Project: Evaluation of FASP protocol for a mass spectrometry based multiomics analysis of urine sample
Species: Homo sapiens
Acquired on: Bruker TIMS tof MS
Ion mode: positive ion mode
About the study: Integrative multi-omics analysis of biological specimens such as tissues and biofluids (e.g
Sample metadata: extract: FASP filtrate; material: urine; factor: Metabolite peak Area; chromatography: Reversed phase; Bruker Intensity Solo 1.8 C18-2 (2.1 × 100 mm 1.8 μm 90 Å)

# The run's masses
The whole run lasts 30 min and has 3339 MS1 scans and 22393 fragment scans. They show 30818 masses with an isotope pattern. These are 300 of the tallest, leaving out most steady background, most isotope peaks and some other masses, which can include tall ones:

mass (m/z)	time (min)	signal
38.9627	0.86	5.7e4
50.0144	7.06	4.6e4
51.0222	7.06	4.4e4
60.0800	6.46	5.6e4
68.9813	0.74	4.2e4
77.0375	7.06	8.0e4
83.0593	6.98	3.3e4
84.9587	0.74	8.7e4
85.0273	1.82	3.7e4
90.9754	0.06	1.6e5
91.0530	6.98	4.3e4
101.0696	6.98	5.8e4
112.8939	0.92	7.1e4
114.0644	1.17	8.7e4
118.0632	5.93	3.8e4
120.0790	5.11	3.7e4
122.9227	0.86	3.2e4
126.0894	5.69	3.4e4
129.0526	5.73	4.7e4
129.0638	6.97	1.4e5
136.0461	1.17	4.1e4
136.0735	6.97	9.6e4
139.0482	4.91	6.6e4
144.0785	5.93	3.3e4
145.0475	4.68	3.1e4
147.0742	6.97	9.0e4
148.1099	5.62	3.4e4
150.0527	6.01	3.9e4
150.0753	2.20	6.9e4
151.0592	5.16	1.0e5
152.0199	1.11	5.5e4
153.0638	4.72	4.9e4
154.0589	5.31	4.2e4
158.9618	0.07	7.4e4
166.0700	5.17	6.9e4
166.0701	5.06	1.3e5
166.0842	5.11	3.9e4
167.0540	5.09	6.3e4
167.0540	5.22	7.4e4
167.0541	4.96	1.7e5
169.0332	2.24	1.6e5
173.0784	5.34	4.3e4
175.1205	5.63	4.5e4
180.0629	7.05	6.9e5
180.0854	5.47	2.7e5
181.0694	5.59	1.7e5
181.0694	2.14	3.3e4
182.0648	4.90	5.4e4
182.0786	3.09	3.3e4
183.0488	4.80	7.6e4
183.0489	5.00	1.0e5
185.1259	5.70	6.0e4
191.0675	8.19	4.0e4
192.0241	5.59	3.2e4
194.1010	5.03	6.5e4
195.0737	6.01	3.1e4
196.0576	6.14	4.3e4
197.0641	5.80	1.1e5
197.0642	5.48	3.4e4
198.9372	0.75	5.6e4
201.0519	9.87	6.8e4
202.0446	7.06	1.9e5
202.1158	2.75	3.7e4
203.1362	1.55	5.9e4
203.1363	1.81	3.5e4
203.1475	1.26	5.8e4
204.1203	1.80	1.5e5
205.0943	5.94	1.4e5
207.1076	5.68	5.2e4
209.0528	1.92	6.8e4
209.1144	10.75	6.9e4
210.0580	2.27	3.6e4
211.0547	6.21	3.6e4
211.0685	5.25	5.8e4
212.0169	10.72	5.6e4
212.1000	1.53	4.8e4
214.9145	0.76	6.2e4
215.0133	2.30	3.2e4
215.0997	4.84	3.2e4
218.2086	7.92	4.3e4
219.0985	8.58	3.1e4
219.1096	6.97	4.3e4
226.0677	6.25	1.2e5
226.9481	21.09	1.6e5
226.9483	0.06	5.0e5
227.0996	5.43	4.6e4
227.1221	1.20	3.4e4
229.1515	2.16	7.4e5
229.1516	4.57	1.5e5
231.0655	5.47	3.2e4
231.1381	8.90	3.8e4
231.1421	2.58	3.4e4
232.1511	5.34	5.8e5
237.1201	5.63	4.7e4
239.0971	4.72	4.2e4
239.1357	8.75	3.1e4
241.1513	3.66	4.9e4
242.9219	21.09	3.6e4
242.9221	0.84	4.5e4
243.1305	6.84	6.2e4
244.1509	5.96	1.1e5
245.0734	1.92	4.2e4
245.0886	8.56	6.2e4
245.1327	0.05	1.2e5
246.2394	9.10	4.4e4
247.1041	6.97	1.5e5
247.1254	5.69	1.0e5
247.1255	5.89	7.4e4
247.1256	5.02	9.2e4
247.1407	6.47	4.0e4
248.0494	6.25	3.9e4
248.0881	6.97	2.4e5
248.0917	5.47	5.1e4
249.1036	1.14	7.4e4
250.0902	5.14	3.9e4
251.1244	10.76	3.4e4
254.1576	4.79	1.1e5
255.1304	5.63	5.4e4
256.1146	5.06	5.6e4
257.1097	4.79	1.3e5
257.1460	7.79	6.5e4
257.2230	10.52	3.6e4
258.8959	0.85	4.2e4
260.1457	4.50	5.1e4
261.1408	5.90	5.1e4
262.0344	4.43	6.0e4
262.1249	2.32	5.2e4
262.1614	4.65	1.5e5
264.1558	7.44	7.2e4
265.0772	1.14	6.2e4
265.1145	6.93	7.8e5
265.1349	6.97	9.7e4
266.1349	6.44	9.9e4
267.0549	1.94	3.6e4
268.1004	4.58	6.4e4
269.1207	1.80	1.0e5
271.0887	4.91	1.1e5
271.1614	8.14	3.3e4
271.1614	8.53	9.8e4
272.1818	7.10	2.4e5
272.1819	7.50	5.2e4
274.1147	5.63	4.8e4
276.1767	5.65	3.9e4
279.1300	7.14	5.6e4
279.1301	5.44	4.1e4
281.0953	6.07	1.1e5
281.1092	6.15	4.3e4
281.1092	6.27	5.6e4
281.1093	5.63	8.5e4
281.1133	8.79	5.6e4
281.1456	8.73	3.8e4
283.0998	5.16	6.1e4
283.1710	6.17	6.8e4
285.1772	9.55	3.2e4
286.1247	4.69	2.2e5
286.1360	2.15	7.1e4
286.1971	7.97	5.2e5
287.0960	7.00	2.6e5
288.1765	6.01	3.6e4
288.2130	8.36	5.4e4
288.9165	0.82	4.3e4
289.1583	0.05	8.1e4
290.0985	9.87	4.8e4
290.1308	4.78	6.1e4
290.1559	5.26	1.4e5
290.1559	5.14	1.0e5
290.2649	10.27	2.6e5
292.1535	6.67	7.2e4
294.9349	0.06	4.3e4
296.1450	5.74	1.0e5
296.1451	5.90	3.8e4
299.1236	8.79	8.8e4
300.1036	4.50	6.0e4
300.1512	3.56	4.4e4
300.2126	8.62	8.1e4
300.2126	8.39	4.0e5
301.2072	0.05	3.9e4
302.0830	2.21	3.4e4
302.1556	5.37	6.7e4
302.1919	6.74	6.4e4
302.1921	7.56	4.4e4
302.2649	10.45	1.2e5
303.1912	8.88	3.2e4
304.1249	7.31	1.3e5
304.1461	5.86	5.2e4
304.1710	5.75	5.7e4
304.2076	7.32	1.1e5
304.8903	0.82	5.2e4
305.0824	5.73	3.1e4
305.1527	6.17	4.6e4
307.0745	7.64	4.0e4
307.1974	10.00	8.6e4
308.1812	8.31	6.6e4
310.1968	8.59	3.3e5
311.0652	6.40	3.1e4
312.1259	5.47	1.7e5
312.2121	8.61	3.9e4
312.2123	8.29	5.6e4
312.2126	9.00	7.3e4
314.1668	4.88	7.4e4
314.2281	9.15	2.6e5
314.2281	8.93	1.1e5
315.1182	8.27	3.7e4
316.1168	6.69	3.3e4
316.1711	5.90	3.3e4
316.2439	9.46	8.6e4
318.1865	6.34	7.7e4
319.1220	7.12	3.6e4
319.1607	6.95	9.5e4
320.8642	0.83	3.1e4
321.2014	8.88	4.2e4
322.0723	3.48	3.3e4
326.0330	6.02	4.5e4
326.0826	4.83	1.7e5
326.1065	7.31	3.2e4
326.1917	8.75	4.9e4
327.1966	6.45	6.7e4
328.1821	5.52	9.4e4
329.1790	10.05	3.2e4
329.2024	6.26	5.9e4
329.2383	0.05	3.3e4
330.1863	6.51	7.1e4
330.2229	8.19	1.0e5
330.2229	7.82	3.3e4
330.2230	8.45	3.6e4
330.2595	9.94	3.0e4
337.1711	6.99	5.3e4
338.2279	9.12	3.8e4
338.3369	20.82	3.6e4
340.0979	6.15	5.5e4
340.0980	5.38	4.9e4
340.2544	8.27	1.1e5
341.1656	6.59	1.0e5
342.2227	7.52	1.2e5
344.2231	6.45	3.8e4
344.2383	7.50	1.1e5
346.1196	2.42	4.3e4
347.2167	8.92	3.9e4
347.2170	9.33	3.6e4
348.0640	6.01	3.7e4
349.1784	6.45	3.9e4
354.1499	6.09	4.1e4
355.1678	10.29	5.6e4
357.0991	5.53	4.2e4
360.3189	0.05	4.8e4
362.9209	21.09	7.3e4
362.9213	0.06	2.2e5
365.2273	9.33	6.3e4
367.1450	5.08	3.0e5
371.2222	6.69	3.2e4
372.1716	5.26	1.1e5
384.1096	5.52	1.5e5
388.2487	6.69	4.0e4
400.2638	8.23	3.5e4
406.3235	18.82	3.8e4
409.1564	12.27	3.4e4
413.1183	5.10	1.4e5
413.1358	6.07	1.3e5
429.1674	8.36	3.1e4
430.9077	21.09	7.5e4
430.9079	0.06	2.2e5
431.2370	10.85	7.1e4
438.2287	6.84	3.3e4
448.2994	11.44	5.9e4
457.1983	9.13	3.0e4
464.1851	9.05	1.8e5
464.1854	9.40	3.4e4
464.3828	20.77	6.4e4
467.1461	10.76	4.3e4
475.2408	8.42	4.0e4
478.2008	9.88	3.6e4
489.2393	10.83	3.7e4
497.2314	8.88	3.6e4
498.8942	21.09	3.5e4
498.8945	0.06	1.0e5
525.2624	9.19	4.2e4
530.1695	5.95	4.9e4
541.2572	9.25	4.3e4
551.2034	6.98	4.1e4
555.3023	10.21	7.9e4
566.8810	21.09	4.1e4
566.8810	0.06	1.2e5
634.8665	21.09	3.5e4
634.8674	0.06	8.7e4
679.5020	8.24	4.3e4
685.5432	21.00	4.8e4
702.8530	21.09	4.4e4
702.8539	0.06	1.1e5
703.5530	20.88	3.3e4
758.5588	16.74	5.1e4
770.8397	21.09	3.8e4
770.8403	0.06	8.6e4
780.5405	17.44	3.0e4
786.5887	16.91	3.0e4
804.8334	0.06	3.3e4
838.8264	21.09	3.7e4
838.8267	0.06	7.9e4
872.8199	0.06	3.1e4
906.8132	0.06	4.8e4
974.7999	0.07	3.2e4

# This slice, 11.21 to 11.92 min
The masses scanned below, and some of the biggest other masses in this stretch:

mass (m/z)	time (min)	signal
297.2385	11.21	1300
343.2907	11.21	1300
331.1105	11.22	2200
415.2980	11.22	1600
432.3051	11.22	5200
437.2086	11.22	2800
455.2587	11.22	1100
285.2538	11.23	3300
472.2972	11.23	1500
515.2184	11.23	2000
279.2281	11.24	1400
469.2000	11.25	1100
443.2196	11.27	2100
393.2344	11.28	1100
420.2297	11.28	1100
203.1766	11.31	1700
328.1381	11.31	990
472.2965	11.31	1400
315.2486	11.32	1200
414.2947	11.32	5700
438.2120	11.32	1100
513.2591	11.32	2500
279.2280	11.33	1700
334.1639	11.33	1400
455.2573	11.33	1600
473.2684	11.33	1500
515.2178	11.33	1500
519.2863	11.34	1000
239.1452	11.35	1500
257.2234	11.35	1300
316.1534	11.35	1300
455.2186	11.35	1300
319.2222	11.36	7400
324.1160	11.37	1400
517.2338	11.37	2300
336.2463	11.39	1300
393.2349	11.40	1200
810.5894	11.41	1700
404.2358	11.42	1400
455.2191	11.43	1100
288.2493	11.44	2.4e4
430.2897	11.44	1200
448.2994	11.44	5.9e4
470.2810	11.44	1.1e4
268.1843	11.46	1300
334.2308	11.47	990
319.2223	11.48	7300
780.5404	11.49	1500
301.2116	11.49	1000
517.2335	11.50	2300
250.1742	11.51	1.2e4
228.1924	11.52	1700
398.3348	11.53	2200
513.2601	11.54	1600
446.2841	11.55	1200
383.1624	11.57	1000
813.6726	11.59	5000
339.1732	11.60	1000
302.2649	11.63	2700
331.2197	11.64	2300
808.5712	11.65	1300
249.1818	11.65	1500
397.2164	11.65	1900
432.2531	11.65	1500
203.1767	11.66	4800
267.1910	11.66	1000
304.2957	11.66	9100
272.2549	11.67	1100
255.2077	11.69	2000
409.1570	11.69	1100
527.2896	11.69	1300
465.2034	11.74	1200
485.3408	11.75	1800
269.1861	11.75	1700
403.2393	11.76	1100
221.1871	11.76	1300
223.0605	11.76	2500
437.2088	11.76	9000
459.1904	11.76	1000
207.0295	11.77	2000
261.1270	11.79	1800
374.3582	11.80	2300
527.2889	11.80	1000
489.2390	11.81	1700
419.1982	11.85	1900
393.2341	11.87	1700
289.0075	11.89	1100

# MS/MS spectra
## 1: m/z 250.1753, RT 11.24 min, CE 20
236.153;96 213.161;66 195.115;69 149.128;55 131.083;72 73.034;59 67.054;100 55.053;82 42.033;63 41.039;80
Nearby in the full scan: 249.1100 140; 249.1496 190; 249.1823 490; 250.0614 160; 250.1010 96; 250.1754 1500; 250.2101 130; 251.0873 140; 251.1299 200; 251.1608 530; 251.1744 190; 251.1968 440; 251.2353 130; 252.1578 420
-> Fragments with one fitting formula: 55.053 C4H7+, 42.033 C2H4N+, 41.039 C3H5+.

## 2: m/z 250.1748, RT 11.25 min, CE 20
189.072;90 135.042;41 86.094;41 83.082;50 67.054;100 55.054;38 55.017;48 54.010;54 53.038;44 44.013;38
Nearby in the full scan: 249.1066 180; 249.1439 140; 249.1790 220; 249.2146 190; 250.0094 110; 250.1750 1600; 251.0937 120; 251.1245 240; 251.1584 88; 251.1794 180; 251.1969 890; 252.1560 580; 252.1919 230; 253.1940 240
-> Fragments with one fitting formula: 55.054 C4H7+, 55.017 C3H3O+.

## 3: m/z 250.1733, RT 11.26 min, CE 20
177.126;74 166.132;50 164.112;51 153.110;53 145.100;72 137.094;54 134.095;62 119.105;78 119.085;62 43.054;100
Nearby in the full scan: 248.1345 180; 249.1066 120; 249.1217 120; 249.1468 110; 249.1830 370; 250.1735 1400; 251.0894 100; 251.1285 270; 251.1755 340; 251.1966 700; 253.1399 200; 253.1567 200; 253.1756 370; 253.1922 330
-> Fragments with one fitting formula: 119.105 C6H15O2+, 43.054 C3H7+.

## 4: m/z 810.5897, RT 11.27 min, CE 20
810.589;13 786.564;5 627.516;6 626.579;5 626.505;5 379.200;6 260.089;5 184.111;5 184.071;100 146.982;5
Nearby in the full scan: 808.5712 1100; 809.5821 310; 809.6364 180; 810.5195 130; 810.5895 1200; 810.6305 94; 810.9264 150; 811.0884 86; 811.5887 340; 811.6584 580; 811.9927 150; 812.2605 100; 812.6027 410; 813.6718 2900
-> Probably PC 38:4, C46H84NO8P, as [M+H]+.
Peak assignments:
- 810.589 C46H85NO8P+ (precursor)
- 184.071 C5H15NO4P+
- 146.982 C4H4O4P+

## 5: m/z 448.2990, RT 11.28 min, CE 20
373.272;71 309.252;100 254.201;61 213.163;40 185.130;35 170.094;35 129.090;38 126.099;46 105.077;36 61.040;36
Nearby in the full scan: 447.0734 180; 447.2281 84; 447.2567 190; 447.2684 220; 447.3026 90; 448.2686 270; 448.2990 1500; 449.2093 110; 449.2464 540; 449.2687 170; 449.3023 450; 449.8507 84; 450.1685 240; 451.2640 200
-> Ion formula probably C26H42NO5+. This scan alone may not settle the call.
Peak assignments:
- 373.272 C24H37O3+ (loss of C2H5NO2)
- 213.163 C16H21+
- 185.130 C14H17+
- 129.090 C7H13O2+

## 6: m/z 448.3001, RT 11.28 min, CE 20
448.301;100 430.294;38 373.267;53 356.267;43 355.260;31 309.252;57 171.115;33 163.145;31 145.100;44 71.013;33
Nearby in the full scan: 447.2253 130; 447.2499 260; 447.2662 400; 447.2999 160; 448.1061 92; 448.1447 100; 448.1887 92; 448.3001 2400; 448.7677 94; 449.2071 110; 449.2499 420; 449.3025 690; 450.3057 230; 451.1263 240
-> C26H42NO5+; most likely C26H41NO5 as [M+H]+. No structure assigned. This scan alone may not settle the call.
Peak assignments:
- 448.301 C26H42NO5+ (precursor)
- 430.294 C26H40NO4+ (loss of H2O)
- 355.260 C24H35O2+ (loss of C2H7NO3)
- 171.115 C13H15+
- 145.100 C11H13+
- 71.013 C3H3O2+
Candidates for C26H41NO5 [M+H]+, with the chance of each:
- 0.13 CC(CCC(=O)NCC(=O)O)C1CCC2C3CCC4CC(O)CCC4(C)C3CC(=O)C12C (in silico)
- 0.87 other

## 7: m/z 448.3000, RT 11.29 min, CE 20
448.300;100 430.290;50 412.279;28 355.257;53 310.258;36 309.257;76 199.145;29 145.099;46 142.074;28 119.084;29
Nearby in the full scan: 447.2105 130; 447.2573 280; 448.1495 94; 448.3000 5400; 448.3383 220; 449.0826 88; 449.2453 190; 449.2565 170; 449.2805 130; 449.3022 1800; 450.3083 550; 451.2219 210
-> Ion formula probably C26H42NO5+. This scan alone may not settle the call.
Peak assignments:
- 448.300 C26H42NO5+ (precursor)
- 430.290 C26H40NO4+ (loss of H2O)
- 412.279 C26H38NO3+ (loss of 2 H2O)
- 355.257 C24H35O2+ (loss of C2H7NO3)
- 309.257 C23H33+
- 199.145 C15H19+
- 145.099 C11H13+
- 119.084 C9H11+

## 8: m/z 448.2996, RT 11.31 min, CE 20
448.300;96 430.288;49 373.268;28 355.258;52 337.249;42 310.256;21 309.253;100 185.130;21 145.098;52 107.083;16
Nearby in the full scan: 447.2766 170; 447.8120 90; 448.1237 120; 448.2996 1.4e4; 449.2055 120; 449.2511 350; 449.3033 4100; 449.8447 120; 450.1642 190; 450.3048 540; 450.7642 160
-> C26H42NO5+; most likely C26H41NO5 as [M+H]+. No structure assigned. Class: Steroids and steroid derivatives.
Peak assignments:
- 448.300 C26H42NO5+ (precursor)
- 430.288 C26H40NO4+ (loss of H2O)
- 373.268 C24H37O3+ (loss of C2H5NO2)
- 355.258 C24H35O2+ (loss of C2H7NO3)
- 337.249 C24H33O+
- 309.253 C23H33+
- 185.130 C14H17+
Candidates for C26H41NO5 [M+H]+, with the chance of each:
- 0.14 CC(CCC(=O)NCC(=O)O)C1CCC2C3CCC4CC(O)CCC4(C)C3CC(=O)C12C (in silico)
- 0.86 other

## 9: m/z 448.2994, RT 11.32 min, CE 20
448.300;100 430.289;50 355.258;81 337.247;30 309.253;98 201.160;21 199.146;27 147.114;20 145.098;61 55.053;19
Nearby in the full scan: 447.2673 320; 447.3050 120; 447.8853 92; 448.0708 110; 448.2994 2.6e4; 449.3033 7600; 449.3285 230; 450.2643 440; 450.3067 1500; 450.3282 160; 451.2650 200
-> C26H42NO5+; most likely C26H41NO5 as [M+H]+. No structure assigned. Class: Steroids and steroid derivatives.
Peak assignments:
- 448.300 C26H42NO5+ (precursor)
- 430.289 C26H40NO4+ (loss of H2O)
- 355.258 C24H35O2+ (loss of C2H7NO3)
- 337.247 C24H33O+
- 309.253 C23H33+
- 199.146 C15H19+
- 55.053 C4H7+
Candidates for C26H41NO5 [M+H]+, with the chance of each:
- 0.14 CC(CCC(=O)NCC(=O)O)C1CCC2C3CCC4CC(O)CCC4(C)C3CC(=O)C12C (in silico)
- 0.86 other

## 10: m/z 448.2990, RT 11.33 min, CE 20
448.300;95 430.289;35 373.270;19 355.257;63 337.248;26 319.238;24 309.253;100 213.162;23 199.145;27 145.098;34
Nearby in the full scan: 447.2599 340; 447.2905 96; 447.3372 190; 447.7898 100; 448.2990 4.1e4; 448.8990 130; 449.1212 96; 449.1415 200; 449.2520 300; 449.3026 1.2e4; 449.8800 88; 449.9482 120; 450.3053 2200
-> Ion formula C26H42NO5+; adduct and structure open.
Peak assignments:
- 448.300 C26H42NO5+ (precursor)
- 430.289 C26H40NO4+ (loss of H2O)
- 373.270 C24H37O3+ (loss of C2H5NO2)
- 355.257 C24H35O2+ (loss of C2H7NO3)
- 337.248 C24H33O+
- 319.238 C24H31+
- 309.253 C23H33+
- 213.162 C16H21+
- 199.145 C15H19+

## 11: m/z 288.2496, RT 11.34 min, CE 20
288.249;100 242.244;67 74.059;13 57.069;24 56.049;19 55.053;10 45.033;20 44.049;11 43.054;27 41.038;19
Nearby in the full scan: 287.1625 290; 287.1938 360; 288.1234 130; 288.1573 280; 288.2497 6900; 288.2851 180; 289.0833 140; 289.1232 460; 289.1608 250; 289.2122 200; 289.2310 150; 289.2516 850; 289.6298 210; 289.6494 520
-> C16H34NO3+; most likely C16H33NO3 as [M+H]+. No structure assigned. Class: Carboxylic acids and derivatives.
Peak assignments:
- 288.249 C16H34NO3+ (precursor)
- 242.244 C15H32NO+ (loss of CH2O2)
- 74.059 C3H8NO+
- 57.069 C4H9+
- 56.049 C3H6N+
- 55.053 C4H7+
- 45.033 C2H5O+
- 44.049 C2H6N+
- 43.054 C3H7+
- 41.038 C3H5+
Candidates for C16H33NO3 [M+H]+, with the chance of each:
- 0.48 2-[dodecyl(2-hydroxyethyl)amino]acetic acid, CCCCCCCCCCCCN(CCO)CC(=O)O
- 0.52 other

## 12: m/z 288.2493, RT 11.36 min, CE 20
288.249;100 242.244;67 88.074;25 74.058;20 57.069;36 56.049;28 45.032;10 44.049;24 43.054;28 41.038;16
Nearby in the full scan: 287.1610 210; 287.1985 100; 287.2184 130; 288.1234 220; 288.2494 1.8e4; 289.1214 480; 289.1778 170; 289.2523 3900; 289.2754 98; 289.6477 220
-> C16H34NO3+; most likely C16H33NO3 as [M+H]+. No structure assigned.
Peak assignments:
- 288.249 C16H34NO3+ (precursor)
- 242.244 C15H32NO+ (loss of CH2O2)
- 88.074 C4H10NO+
- 74.058 C3H8NO+
- 57.069 C4H9+
- 56.049 C3H6N+
- 45.032 C2H5O+
- 44.049 C2H6N+
- 43.054 C3H7+
- 41.038 C3H5+
Candidates for C16H33NO3 [M+H]+, with the chance of each:
- 0.48 2-[dodecyl(2-hydroxyethyl)amino]acetic acid, CCCCCCCCCCCCN(CCO)CC(=O)O
- 0.52 other

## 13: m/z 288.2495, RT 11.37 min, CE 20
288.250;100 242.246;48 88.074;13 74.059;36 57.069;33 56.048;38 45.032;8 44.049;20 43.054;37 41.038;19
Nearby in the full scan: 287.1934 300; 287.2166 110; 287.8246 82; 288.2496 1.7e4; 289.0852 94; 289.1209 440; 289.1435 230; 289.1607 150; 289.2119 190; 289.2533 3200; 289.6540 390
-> C16H34NO3+; most likely C16H33NO3 as [M+H]+. No structure assigned.
Peak assignments:
- 288.250 C16H34NO3+ (precursor)
- 242.246 C15H32NO+ (loss of CH2O2)
- 88.074 C4H10NO+
- 74.059 C3H8NO+
- 57.069 C4H9+
- 56.048 C3H6N+
- 45.032 C2H5O+
- 44.049 C2H6N+
- 43.054 C3H7+
- 41.038 C3H5+
Candidates for C16H33NO3 [M+H]+, with the chance of each:
- 0.50 2-[dodecyl(2-hydroxyethyl)amino]acetic acid, CCCCCCCCCCCCN(CCO)CC(=O)O
- 0.50 other

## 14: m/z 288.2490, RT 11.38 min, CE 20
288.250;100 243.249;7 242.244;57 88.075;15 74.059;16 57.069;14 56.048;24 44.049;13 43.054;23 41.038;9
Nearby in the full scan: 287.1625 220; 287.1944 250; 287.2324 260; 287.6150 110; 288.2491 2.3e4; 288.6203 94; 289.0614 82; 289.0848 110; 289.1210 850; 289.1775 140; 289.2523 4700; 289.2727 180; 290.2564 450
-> C16H34NO3+; most likely C16H33NO3 as [M+H]+. No structure assigned.
Peak assignments:
- 288.250 C16H34NO3+ (precursor)
- 242.244 C15H32NO+ (loss of CH2O2)
- 88.075 C4H10NO+
- 74.059 C3H8NO+
- 57.069 C4H9+
- 56.048 C3H6N+
- 44.049 C2H6N+
- 43.054 C3H7+
- 41.038 C3H5+
Candidates for C16H33NO3 [M+H]+, with the chance of each:
- 0.50 2-[dodecyl(2-hydroxyethyl)amino]acetic acid, CCCCCCCCCCCCN(CCO)CC(=O)O
- 0.50 other

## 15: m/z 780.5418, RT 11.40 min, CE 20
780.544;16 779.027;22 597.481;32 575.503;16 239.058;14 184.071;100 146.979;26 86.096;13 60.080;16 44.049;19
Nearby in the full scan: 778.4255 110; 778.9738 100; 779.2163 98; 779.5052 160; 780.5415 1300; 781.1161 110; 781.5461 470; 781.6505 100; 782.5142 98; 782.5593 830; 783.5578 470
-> Ion formula C42H80NNaO8P+; adduct and structure open. Another ion of the same compound would help confirm this.
Peak assignments:
- 780.544 C42H80NNaO8P+ (precursor)
- 86.096 C5H12N+
- 60.080 C3H10N+
- 44.049 C2H6N+

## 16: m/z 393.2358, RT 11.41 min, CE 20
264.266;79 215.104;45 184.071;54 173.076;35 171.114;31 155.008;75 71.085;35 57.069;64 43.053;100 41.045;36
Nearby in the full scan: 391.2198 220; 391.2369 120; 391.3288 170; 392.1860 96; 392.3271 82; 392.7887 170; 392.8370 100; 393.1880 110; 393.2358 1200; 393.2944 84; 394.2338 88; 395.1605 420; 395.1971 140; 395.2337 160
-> Fragments with one fitting formula: 71.085 C5H11+, 57.069 C4H9+, 43.053 C3H7+.

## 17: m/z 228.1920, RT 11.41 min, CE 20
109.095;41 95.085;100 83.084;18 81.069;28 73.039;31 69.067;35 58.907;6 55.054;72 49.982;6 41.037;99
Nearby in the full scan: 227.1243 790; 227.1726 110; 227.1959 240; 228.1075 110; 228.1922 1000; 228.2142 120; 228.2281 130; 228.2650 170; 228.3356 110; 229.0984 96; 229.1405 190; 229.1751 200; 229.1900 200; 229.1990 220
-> Ion formula C13H26NO2+; adduct and structure open.
Peak assignments:
- 95.085 C7H11+
- 83.084 C6H11+
- 81.069 C6H9+
- 55.054 C4H7+
- 41.037 C3H5+

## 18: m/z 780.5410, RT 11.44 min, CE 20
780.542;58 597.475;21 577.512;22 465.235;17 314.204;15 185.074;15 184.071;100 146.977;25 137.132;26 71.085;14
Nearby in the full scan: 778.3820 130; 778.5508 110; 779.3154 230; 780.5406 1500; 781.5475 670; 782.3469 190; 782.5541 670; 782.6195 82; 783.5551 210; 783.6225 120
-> Ion formula C42H80NNaO8P+; adduct and structure open. Another ion of the same compound would help confirm this.
Peak assignments:
- 780.542 C42H80NNaO8P+ (precursor)
- 465.235 C23H39NaO6P+
- 137.132 C10H17+
- 71.085 C5H11+

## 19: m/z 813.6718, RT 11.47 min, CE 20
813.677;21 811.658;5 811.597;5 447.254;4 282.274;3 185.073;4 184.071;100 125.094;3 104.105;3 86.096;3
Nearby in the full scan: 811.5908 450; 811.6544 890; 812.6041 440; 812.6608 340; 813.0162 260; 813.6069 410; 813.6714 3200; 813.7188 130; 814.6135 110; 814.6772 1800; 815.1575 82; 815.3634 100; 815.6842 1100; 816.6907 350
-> Probably SM 42:2;O2, C47H93N2O6P, as [M+H]+.
Peak assignments:
- 813.677 C47H94N2O6P+ (precursor)
- 184.071 C5H15NO4P+

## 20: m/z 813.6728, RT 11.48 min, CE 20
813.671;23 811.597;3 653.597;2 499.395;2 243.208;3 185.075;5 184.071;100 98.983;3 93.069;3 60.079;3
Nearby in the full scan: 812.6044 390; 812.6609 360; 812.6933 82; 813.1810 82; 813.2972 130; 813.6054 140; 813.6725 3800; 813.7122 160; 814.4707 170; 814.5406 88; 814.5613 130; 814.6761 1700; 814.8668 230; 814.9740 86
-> Lipid SM 42:2;O2 (C47H93N2O6P, [M+H]+); chains and positions are not fixed.
Peak assignments:
- 813.671 C47H94N2O6P+ (precursor)
- 184.071 C5H15NO4P+

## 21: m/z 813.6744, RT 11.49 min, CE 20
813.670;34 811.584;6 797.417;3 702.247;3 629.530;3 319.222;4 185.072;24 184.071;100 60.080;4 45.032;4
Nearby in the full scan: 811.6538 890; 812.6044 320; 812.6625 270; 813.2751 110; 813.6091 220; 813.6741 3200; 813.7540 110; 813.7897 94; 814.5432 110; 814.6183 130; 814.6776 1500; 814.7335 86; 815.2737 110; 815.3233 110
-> sphingomyelin; SM 42:2;O2; C47H93N2O6P; [M+H]+.
Peak assignments:
- 184.071 C5H15NO4P+
- 60.080 C3H10N+

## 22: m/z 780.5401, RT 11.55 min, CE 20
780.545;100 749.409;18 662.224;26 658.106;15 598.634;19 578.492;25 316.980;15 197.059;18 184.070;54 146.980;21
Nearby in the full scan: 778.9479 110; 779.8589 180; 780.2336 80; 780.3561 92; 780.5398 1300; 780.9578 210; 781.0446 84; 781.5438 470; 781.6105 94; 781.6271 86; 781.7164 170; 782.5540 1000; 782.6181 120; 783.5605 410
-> Ion formula C42H80NNaO8P+; adduct and structure open. Class: Glycerophospholipids. Another ion of the same compound would help confirm this.
Peak assignments:
- 780.545 C42H80NNaO8P+ (precursor)
- 197.059 C13H9O2+
- 146.980 C2H5NaO4P+

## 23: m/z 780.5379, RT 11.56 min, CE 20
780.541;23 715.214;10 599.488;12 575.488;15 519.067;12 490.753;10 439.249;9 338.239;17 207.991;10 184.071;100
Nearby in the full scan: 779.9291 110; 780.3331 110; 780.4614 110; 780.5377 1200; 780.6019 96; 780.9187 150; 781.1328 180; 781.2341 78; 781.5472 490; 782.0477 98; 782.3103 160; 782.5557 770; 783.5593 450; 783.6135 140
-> Ion formula C42H80NNaO8P+; adduct and structure open. Another ion of the same compound would help confirm this.

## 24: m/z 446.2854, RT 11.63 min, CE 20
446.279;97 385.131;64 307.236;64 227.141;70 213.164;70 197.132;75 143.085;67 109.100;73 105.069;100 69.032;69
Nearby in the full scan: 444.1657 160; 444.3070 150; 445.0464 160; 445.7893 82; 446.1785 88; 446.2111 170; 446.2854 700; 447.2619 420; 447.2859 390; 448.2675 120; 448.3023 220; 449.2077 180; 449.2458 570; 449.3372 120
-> Formula candidates: C26H40NO5+ 0.39.

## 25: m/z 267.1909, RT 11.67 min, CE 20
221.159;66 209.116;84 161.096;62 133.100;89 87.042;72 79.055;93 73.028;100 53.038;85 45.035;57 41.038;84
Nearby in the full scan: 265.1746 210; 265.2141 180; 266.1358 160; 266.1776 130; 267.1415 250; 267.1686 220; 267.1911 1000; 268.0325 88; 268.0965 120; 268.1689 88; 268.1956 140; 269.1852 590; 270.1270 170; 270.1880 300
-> Fragments with one fitting formula: 87.042 C4H7O2+, 79.055 C6H7+, 73.028 C3H5O2+, 45.035 C2H5O+, 41.038 C3H5+.

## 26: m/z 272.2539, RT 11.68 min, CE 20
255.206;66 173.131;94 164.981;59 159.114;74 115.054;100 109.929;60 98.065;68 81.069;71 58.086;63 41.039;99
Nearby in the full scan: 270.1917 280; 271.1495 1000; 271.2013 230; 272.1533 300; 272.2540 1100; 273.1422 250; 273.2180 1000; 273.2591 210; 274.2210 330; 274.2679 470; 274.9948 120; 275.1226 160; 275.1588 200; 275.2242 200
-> Fragments with one fitting formula: 41.039 C3H5+.

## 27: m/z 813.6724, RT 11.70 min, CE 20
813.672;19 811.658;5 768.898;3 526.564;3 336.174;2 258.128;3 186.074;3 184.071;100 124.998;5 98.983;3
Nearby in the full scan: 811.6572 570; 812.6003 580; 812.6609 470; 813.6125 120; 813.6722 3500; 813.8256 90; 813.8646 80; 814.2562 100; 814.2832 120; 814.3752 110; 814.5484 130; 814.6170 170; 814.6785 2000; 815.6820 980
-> Lipid SM 42:2;O2 (C47H93N2O6P, [M+H]+); chains and positions are not fixed.
Peak assignments:
- 813.672 C47H94N2O6P+ (precursor)
- 184.071 C5H15NO4P+

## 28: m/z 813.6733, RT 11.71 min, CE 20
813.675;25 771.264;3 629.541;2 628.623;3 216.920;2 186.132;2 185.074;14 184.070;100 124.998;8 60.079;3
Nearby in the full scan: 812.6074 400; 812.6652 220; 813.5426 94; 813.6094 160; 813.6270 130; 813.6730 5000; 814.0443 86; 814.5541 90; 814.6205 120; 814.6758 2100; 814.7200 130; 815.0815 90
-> Lipid SM 42:2;O2 (C47H93N2O6P, [M+H]+); chains and positions are not fixed.
Peak assignments:
- 813.675 C47H94N2O6P+ (precursor)
- 184.070 C5H15NO4P+

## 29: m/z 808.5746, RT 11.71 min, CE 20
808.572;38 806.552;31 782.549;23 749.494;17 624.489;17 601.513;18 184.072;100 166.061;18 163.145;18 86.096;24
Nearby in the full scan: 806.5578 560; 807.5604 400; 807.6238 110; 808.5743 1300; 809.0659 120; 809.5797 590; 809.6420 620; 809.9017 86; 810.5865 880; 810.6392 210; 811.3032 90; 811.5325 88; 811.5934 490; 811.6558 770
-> Ion formula C44H84NNaO8P+; adduct and structure open. Another ion of the same compound would help confirm this.
Peak assignments:
- 808.572 C44H84NNaO8P+ (precursor)
- 86.096 C5H12N+

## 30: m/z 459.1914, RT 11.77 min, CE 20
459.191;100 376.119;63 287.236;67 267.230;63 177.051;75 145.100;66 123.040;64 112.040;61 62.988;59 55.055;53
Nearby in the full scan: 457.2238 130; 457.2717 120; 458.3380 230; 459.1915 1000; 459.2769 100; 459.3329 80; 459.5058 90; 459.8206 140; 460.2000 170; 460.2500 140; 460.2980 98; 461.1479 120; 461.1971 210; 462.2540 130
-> Fragments with one fitting formula: 112.040 C5H6NO2+, 55.055 C4H7+.

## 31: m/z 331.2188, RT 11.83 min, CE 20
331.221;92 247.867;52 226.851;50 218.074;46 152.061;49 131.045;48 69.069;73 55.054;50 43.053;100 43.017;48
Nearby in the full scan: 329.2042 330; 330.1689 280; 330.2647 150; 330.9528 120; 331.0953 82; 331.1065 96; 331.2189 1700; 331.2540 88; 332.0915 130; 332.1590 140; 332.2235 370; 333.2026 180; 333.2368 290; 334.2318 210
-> Fragments with one fitting formula: 69.069 C5H9+, 55.054 C4H7+, 43.053 C3H7+, 43.017 C2H3O+.

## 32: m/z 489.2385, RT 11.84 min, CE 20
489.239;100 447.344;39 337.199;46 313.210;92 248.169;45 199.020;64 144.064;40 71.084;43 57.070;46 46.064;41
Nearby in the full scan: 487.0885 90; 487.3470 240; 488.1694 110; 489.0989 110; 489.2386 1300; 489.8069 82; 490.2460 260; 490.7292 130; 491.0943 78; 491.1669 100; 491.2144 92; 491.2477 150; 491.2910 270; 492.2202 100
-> Tentatively Androsterone glucuronide, CC12CCC3C(CCC4CC(OC5OC(C(=O)O)C(O)C(O)C5O)CCC43C)C1CCC2=O or a related isomer (C25H38O8, [M+Na]+). This scan alone may not settle the call.
Peak assignments:
- 489.239 C25H38NaO8+ (precursor)
- 313.210 C19H30NaO2+
- 199.020 C6H8NaO6+
- 71.084 C5H11+
- 57.070 C4H9+

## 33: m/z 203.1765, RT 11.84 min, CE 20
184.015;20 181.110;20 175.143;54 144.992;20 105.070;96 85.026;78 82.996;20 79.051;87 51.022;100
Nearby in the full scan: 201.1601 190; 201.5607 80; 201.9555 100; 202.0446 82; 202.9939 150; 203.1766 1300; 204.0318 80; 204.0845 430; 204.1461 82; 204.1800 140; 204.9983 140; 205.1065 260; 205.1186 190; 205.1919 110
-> Formula candidates: C10H23N2O2+ 0.15.

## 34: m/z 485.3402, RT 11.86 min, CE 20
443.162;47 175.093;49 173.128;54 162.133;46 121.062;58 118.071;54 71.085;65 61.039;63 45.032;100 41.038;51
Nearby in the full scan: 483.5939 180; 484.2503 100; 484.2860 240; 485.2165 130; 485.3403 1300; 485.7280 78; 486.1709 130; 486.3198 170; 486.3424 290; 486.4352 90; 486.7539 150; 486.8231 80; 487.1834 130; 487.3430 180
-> Ion formula probably C27H49O7+. This scan alone may not settle the call. Much of the strong signal is not assigned to this ion.

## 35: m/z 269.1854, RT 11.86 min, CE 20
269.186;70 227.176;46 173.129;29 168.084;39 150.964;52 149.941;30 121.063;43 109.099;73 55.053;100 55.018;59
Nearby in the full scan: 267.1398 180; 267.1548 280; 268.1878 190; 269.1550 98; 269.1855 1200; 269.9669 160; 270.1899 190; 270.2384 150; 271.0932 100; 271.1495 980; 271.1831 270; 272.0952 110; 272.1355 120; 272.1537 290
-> Mass differences fit C2H2O to 227.176. Formula candidates: C14H25N2O3+ 0.56; C19H25O+ 0.29. The first would be C14H24N2O3 as [M+H]+. Under C14H25N2O3+: peaks explained: 227.176 C12H23N2O2+, 173.129 C8H17N2O2+, 121.063 C8H9O+, 109.099 C8H13+, 55.053 C4H7+, 55.018 C3H3O+.

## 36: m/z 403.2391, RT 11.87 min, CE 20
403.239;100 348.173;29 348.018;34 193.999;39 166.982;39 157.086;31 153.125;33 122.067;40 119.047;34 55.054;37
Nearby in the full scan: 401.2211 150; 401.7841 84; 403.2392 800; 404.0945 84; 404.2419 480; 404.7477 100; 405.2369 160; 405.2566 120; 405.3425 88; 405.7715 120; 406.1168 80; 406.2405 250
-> Fragments with one fitting formula: 55.054 C4H7+.

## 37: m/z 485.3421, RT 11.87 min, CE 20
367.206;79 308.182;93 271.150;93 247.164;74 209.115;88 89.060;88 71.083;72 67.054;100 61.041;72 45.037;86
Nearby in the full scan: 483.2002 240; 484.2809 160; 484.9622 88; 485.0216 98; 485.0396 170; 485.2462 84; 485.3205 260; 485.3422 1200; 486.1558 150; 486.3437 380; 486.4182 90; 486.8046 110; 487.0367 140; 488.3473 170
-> Fragments with one fitting formula: 89.060 C4H9O2+, 71.083 C5H11+. Often a marker: 89.060 (polyethylene glycol unit); isomers are possible.

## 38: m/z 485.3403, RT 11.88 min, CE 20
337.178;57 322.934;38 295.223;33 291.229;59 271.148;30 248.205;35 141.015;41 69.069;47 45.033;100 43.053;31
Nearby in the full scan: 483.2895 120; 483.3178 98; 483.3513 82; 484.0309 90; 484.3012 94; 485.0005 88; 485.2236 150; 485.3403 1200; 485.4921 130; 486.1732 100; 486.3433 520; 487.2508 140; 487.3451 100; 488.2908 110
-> Ion formula probably C27H49O7+. This scan alone may not settle the call. Much of the strong signal is not assigned to this ion.

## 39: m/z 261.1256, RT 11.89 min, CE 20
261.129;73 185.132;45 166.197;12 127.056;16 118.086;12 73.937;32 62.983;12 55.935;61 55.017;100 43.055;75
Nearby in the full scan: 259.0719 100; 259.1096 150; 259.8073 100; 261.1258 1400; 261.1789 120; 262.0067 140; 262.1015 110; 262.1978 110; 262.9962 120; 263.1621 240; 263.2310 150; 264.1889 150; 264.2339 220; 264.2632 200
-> Fragments with one fitting formula: 118.086 C5H12NO2+, 55.017 C3H3O+, 43.055 C3H7+.

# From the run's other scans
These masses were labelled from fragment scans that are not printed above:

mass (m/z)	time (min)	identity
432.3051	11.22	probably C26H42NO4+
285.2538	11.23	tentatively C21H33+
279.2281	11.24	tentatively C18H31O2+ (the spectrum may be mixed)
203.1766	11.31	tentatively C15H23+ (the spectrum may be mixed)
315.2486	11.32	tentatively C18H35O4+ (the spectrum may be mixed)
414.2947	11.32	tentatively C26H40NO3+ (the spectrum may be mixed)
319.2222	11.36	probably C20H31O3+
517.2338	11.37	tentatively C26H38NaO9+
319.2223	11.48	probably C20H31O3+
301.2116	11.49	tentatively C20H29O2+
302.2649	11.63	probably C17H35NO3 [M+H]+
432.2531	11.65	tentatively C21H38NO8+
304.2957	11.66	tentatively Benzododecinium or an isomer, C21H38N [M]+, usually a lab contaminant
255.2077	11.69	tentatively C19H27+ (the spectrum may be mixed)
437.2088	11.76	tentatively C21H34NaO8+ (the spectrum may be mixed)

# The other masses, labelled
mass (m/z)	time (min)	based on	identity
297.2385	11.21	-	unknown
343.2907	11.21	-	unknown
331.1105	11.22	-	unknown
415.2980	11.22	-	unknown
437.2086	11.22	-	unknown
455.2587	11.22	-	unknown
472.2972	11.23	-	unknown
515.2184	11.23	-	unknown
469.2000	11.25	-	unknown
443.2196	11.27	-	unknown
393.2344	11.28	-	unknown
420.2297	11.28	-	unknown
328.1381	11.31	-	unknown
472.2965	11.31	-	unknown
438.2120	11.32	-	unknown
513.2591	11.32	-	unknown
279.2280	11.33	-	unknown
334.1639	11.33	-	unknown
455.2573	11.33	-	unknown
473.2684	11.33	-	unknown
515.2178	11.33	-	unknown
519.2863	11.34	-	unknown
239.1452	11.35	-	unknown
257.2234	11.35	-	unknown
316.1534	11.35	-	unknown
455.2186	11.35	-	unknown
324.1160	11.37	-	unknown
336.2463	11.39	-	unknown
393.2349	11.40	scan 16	unknown
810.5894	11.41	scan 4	likely PC 38:4, C46H84NO8P [M+H]+
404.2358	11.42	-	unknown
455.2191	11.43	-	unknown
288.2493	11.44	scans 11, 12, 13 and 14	probably C16H33NO3 [M+H]+
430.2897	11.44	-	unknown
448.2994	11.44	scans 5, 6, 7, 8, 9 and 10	probably C26H41NO5 [M+H]+
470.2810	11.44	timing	probably [M+Na]+ of the molecule that gives 448.2994 (C26H41NO5)
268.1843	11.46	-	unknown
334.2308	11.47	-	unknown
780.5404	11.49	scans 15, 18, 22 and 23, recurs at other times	probably C42H80NNaO8P+ (perhaps background, or a peak's tail)
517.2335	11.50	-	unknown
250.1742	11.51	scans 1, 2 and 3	unknown
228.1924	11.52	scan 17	C13H26NO2+
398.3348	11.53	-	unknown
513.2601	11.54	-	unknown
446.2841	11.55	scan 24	unknown
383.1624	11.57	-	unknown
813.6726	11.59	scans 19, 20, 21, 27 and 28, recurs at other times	likely SM 42:2;O2, C47H93N2O6P [M+H]+ (perhaps background, or a peak's tail)
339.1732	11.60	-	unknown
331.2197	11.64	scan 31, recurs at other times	unknown (perhaps background, or a peak's tail)
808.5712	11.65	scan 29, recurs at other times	probably C44H84NNaO8P+ (perhaps background, or a peak's tail)
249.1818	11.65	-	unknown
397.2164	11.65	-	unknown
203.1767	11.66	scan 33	unknown
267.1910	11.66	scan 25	unknown
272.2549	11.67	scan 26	unknown
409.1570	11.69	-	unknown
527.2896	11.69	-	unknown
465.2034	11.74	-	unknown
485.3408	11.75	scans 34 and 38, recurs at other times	tentatively C27H49O7+ (the spectrum may be mixed) (perhaps background, or a peak's tail)
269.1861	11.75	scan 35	unknown
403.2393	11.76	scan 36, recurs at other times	unknown (perhaps background, or a peak's tail)
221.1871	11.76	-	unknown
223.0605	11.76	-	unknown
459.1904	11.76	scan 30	unknown
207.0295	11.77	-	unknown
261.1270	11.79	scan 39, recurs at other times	unknown (perhaps background, or a peak's tail)
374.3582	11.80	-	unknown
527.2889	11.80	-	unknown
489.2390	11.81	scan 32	tentatively Androsterone glucuronide or an isomer, C25H38O8 [M+Na]+
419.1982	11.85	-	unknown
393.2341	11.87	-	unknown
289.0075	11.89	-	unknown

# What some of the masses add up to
- At 11.44 min, 2 masses probably come from one molecule, C26H41NO5: 448.2994 [M+H]+ and 470.2810 [M+Na]+.